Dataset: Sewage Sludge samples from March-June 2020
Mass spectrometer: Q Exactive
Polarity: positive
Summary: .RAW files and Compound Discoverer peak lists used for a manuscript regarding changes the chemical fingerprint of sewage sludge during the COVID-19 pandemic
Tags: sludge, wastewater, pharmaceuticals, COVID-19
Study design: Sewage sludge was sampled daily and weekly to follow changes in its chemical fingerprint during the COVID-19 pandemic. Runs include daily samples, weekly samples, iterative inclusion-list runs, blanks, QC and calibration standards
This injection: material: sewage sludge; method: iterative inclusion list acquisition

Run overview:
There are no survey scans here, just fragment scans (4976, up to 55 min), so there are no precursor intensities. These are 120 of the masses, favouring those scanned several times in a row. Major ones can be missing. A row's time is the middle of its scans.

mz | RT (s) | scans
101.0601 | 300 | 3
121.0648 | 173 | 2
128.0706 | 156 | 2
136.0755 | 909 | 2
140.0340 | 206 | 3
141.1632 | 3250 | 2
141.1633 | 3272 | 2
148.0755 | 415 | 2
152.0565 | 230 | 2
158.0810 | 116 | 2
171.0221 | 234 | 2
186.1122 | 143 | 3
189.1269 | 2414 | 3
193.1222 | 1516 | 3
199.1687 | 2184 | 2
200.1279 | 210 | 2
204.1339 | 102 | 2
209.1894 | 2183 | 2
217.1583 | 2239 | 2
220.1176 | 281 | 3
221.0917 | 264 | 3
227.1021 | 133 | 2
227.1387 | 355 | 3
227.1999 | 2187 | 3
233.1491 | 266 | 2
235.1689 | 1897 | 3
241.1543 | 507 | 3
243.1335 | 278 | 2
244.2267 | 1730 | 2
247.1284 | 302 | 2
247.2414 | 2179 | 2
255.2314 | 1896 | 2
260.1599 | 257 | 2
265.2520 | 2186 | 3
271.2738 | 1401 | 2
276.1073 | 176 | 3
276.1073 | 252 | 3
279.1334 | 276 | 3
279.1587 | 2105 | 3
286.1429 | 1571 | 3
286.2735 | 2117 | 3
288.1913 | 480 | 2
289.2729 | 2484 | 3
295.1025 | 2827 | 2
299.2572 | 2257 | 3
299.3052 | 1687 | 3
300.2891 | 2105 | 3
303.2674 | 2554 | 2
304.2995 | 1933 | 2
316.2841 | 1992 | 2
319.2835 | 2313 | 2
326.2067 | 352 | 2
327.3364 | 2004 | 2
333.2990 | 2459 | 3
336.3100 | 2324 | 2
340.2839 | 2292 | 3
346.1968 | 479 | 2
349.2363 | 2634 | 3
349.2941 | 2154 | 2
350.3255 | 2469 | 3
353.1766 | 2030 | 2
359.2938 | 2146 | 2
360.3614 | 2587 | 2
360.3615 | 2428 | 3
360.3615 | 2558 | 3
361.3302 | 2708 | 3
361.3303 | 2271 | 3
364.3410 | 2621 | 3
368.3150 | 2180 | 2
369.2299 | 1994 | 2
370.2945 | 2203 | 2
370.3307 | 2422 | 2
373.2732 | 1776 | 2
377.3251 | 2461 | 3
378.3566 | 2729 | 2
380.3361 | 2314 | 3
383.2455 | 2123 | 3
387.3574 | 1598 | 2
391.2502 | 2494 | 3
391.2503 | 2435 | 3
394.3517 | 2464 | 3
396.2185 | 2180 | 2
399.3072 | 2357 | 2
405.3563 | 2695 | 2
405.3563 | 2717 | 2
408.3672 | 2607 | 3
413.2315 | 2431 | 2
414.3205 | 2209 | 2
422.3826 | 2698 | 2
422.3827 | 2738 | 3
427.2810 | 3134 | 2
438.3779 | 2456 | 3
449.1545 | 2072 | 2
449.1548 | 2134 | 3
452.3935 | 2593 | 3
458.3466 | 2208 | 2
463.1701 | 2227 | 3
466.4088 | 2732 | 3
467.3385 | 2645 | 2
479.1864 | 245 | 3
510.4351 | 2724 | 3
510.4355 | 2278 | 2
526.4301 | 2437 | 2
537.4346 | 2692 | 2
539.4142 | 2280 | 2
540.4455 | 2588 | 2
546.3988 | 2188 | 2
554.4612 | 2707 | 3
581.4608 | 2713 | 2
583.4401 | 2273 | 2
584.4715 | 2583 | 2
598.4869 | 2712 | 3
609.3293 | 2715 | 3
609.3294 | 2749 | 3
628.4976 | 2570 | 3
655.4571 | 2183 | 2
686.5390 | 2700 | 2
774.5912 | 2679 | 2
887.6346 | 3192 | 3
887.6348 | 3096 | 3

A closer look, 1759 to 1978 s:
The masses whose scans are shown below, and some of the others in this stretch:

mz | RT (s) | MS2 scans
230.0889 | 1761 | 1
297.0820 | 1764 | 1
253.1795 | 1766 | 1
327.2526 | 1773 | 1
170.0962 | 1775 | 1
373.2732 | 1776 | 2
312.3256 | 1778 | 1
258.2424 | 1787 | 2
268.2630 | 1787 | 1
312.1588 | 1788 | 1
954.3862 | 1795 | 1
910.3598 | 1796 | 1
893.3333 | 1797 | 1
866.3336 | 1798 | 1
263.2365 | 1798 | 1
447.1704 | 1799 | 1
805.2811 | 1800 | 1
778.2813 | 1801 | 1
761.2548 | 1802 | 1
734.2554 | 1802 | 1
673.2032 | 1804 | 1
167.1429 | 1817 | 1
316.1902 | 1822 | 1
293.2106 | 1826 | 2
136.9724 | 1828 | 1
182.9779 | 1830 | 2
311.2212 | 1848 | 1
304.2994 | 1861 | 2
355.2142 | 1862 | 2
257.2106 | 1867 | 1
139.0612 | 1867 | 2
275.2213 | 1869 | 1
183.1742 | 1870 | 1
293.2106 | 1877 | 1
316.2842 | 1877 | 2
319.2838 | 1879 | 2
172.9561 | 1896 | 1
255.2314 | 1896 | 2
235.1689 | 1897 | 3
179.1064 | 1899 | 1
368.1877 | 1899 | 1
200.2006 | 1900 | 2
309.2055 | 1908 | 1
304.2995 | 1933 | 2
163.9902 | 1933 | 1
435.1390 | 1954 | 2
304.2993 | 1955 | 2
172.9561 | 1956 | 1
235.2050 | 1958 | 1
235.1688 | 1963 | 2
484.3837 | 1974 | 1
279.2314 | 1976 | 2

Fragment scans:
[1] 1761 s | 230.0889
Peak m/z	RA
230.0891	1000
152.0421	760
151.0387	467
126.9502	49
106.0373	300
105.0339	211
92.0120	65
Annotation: The ion is C14H13O3+. The selected precursor is its M+1 isotope peak.

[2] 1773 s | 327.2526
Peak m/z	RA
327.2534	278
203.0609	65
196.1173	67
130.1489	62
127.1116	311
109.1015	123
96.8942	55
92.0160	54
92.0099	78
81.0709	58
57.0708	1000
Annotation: Ion formula probably C19H35O4+.
Fragment ions:
m/z 57.0708 C4H9+
m/z 81.0709 C6H9+
m/z 109.1015 C8H13+
m/z 127.1116 C8H15O+
m/z 327.2534 C19H35O4+ (precursor)

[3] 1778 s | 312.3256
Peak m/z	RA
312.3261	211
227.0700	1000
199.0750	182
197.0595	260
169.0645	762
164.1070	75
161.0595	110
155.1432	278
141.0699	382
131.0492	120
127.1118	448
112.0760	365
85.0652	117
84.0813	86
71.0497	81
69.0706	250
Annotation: Low-mass fragments fit 155.1432 C10H19O+, 127.1118 C8H15O+, 112.0760 C6H10NO+, 85.0652 C5H9O+, 84.0813 C5H10N+, 71.0497 C4H7O+.

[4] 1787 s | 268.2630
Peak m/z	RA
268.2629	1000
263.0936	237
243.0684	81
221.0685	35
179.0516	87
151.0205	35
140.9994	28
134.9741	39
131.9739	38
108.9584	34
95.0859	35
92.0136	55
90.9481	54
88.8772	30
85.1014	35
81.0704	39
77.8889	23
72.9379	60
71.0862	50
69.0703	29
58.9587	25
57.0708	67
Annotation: Low-mass fragments fit 95.0859 C7H11+, 85.1014 C6H13+, 81.0704 C6H9+, 71.0862 C5H11+, 69.0703 C5H9+.

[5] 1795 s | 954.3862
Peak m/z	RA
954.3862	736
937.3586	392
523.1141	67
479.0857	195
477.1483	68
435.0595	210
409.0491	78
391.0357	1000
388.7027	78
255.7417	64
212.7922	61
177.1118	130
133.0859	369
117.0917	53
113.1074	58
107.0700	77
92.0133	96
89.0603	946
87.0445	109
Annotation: Low-mass fragments fit 133.0859 C6H13O3+, 117.0917 C6H13O2+, 113.1074 C6H13N2+, 107.0700 C4H11O3+, 89.0603 C4H9O2+, 87.0445 C4H7O2+. Commonly read as 133.0859 (polyethylene glycol unit), 89.0603 (polyethylene glycol unit), though other structures fit.

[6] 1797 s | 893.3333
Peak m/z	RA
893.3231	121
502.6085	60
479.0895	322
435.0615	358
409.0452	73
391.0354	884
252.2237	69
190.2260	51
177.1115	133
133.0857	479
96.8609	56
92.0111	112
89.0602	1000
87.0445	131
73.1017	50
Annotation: Low-mass fragments fit 89.0602 C4H9O2+, 87.0445 C4H7O2+. Commonly read as 89.0602 (polyethylene glycol unit), though other structures fit.

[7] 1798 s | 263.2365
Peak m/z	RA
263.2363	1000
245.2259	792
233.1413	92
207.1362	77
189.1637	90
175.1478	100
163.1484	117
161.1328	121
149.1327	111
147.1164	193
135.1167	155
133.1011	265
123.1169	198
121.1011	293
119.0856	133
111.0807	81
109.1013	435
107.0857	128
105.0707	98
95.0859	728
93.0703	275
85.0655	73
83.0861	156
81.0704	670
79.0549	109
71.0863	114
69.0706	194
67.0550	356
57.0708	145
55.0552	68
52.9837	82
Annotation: The ion is C18H31O+.
Fragment ions:
m/z 55.0552 C4H7+
m/z 57.0708 C4H9+
m/z 67.0550 C5H7+
m/z 69.0706 C5H9+
m/z 71.0863 C5H11+
m/z 79.0549 C6H7+
m/z 81.0704 C6H9+
m/z 83.0861 C6H11+
m/z 85.0655 C5H9O+
m/z 93.0703 C7H9+
m/z 95.0859 C7H11+
m/z 105.0707 C8H9+
m/z 107.0857 C8H11+
m/z 109.1013 C8H13+
m/z 111.0807 C7H11O+
m/z 119.0856 C9H11+
m/z 121.1011 C9H13+
m/z 123.1169 C9H15+
m/z 133.1011 C10H13+
m/z 135.1167 C10H15+
m/z 147.1164 C11H15+
m/z 149.1327 C11H17+
m/z 161.1328 C12H17+
m/z 163.1484 C12H19+
m/z 175.1478 C13H19+
m/z 189.1637 C14H21+
m/z 263.2363 C18H31O+ (precursor)

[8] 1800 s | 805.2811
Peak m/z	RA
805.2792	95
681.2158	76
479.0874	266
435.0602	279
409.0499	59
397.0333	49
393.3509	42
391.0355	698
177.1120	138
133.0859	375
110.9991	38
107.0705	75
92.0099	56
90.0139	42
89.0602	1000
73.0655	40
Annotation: Low-mass fragments fit 133.0859 C6H13O3+, 107.0705 C4H11O3+, 89.0602 C4H9O2+. Commonly read as 133.0859 (polyethylene glycol unit), 89.0602 (polyethylene glycol unit), though other structures fit.

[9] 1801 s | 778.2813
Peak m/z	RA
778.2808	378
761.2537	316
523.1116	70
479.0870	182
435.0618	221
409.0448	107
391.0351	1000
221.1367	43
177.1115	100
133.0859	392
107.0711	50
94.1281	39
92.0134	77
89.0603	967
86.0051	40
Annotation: Low-mass fragments fit 133.0859 C6H13O3+, 89.0603 C4H9O2+. Commonly read as 133.0859 (polyethylene glycol unit), 89.0603 (polyethylene glycol unit), though other structures fit.

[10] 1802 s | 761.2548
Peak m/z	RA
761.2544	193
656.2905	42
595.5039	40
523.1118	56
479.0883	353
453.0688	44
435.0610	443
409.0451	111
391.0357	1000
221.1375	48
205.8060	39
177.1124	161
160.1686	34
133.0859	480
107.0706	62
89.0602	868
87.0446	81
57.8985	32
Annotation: Low-mass fragments fit 133.0859 C6H13O3+, 107.0706 C4H11O3+, 89.0602 C4H9O2+, 87.0446 C4H7O2+. Commonly read as 133.0859 (polyethylene glycol unit), 89.0602 (polyethylene glycol unit), though other structures fit.

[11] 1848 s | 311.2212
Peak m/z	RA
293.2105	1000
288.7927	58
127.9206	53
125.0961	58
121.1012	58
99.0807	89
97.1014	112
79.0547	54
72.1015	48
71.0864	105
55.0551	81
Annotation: Tentatively the lipid FA 18:3;O2 (C18H30O4, [M+H]+).

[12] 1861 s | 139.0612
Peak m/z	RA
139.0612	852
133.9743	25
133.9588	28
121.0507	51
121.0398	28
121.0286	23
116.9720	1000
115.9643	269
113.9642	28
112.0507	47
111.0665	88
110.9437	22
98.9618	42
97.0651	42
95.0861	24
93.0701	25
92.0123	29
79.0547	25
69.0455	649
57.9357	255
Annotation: Low-mass fragments fit 121.0507 C5H5N4+, 111.0665 C4H7N4+.

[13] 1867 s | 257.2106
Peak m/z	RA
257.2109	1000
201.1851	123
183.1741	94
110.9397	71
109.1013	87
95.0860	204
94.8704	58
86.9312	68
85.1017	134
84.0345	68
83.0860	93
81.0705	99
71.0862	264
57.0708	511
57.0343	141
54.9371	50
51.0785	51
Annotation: Tentatively the lipid MG 12:0 (C15H30O4, [M+H-H2O]+).
Fragment ions:
m/z 57.0343 C3H5O+
m/z 57.0708 C4H9+
m/z 71.0862 C5H11+
m/z 81.0705 C6H9+
m/z 83.0860 C6H11+
m/z 85.1017 C6H13+
m/z 95.0860 C7H11+
m/z 109.1013 C8H13+
m/z 183.1741 C12H23O+
m/z 201.1851 C12H25O2+
m/z 257.2109 C15H29O3+ (precursor)

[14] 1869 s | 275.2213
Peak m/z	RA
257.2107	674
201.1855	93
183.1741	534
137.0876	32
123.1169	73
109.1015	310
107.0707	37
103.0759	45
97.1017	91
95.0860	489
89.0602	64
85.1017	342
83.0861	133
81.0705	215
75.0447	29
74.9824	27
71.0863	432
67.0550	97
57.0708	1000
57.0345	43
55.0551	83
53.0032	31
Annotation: Comes out with scan 13, and the two masses fit one molecule, C15H30O4, as [M+H-H2O]+ there and [M+H]+ here. Lipid MG 12:0 (C15H30O4, [M+H]+); chains and positions are not fixed.
Fragment ions:
m/z 55.0551 C4H7+
m/z 57.0345 C3H5O+
m/z 57.0708 C4H9+
m/z 67.0550 C5H7+
m/z 71.0863 C5H11+
m/z 81.0705 C6H9+
m/z 83.0861 C6H11+
m/z 85.1017 C6H13+
m/z 95.0860 C7H11+
m/z 97.1017 C7H13+
m/z 103.0759 C5H11O2+
m/z 109.1015 C8H13+
m/z 123.1169 C9H15+
m/z 183.1741 C12H23O+
m/z 201.1855 C12H25O2+

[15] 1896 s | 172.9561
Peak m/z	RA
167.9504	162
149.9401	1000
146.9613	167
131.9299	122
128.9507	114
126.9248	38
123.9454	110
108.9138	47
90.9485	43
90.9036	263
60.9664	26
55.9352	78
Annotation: Reads as inorganic or metal-containing ion.

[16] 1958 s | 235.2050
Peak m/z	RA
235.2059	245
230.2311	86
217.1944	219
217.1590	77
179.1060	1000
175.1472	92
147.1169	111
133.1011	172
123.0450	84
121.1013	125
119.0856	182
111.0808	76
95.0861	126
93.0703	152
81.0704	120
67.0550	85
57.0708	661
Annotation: The ion is C16H27O+.
Fragment ions:
m/z 57.0708 C4H9+
m/z 67.0550 C5H7+
m/z 81.0704 C6H9+
m/z 93.0703 C7H9+
m/z 95.0861 C7H11+
m/z 111.0808 C7H11O+
m/z 119.0856 C9H11+
m/z 121.1013 C9H13+
m/z 133.1011 C10H13+
m/z 147.1169 C11H15+
m/z 235.2059 C16H27O+ (precursor)

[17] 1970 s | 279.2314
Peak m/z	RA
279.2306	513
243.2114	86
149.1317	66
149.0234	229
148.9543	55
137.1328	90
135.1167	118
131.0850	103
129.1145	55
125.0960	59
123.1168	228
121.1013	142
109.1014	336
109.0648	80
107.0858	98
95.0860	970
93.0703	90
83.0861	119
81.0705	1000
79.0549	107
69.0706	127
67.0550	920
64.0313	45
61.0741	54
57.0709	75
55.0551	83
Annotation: Low-mass fragments fit 137.1328 C10H17+, 135.1167 C10H15+, 125.0960 C8H13O+, 123.1168 C9H15+, 121.1013 C9H13+, 109.1014 C8H13+, 109.0648 C7H9O+, 107.0858 C8H11+, 95.0860 C7H11+, 93.0703 C7H9+, 83.0861 C6H11+, 81.0705 C6H9+, 79.0549 C6H7+.

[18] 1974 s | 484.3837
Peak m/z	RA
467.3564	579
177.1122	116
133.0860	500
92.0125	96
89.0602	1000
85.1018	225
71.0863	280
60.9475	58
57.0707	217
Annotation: [M+NH4]+ of C24H50O8; a weak lead is CCCCCCCCCCOCCOCCOCCOCCOCCOCCOCCO or something close to it.
Fragment ions:
m/z 57.0707 C4H9+
m/z 71.0863 C5H11+
m/z 85.1018 C6H13+
m/z 89.0602 C4H9O2+
m/z 133.0860 C6H13O3+
m/z 177.1122 C8H17O4+

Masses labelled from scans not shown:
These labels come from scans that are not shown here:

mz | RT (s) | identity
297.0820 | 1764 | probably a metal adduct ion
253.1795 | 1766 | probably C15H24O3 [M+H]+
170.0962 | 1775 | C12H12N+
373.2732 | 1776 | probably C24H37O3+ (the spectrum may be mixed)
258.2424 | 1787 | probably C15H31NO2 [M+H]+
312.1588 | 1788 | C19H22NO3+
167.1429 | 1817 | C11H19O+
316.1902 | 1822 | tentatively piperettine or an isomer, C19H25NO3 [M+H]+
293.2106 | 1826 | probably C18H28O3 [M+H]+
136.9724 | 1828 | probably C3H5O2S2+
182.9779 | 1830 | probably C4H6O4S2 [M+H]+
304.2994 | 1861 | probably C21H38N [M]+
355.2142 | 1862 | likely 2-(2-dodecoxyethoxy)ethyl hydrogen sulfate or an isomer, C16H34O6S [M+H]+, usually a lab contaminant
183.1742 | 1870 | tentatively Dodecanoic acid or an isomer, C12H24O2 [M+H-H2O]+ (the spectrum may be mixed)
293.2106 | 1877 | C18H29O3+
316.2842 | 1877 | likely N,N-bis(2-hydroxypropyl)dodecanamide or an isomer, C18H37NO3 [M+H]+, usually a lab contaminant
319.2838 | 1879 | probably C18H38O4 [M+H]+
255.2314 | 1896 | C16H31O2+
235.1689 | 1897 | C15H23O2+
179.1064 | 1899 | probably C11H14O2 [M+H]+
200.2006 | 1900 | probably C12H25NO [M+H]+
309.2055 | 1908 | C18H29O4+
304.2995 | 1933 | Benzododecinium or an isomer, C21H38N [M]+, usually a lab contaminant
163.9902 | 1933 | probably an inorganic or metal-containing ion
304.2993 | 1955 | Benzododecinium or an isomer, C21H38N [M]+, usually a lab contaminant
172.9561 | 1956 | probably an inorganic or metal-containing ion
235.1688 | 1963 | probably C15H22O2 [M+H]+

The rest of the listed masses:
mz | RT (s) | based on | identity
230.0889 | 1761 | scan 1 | perhaps an isotope peak of C14H13O3+
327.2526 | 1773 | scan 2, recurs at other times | tentatively C19H35O4+ (perhaps background, or a peak's tail)
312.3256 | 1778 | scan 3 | unlabelled
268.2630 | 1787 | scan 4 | unlabelled
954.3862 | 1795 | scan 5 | unlabelled
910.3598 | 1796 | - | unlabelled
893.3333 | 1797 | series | probably an ethoxylated polymer, in a series 44.026 Da apart in neutral mass
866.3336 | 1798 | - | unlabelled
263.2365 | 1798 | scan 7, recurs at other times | C18H31O+ (perhaps background, or a peak's tail)
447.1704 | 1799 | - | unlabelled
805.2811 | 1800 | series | probably an ethoxylated polymer, in a series 44.026 Da apart in neutral mass
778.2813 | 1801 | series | probably an ethoxylated polymer, in a series 44.026 Da apart in neutral mass
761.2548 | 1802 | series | probably an ethoxylated polymer, in a series 44.026 Da apart in neutral mass
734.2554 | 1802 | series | probably an ethoxylated polymer, in a series 44.026 Da apart in neutral mass
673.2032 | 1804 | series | probably an ethoxylated polymer, in a series 44.026 Da apart in neutral mass
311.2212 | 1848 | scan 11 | tentatively FA 18:3;O2, C18H30O4 [M+H]+
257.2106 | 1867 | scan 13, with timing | probably [M+H-H2O]+ of the molecule that gives 275.2213 (MG 12:0)
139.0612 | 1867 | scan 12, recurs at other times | unlabelled (perhaps background, or a peak's tail)
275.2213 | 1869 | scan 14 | MG 12:0, C15H30O4 [M+H]+
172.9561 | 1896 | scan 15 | probably an inorganic or metal-containing ion
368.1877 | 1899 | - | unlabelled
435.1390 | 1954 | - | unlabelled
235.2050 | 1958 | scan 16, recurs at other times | C16H27O+ (perhaps background, or a peak's tail)
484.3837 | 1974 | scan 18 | tentatively CCCCCCCCCCOCCOCCOCCOCCOCCOCCOCCO or an isomer, C24H50O8 [M+NH4]+, usually a lab contaminant
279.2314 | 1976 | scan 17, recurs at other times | unlabelled (perhaps background, or a peak's tail)

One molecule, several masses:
- At 1869 s, 2 masses probably come from one molecule, MG 12:0 (C15H30O4): 275.2213 [M+H]+ and 257.2106 [M+H-H2O]+.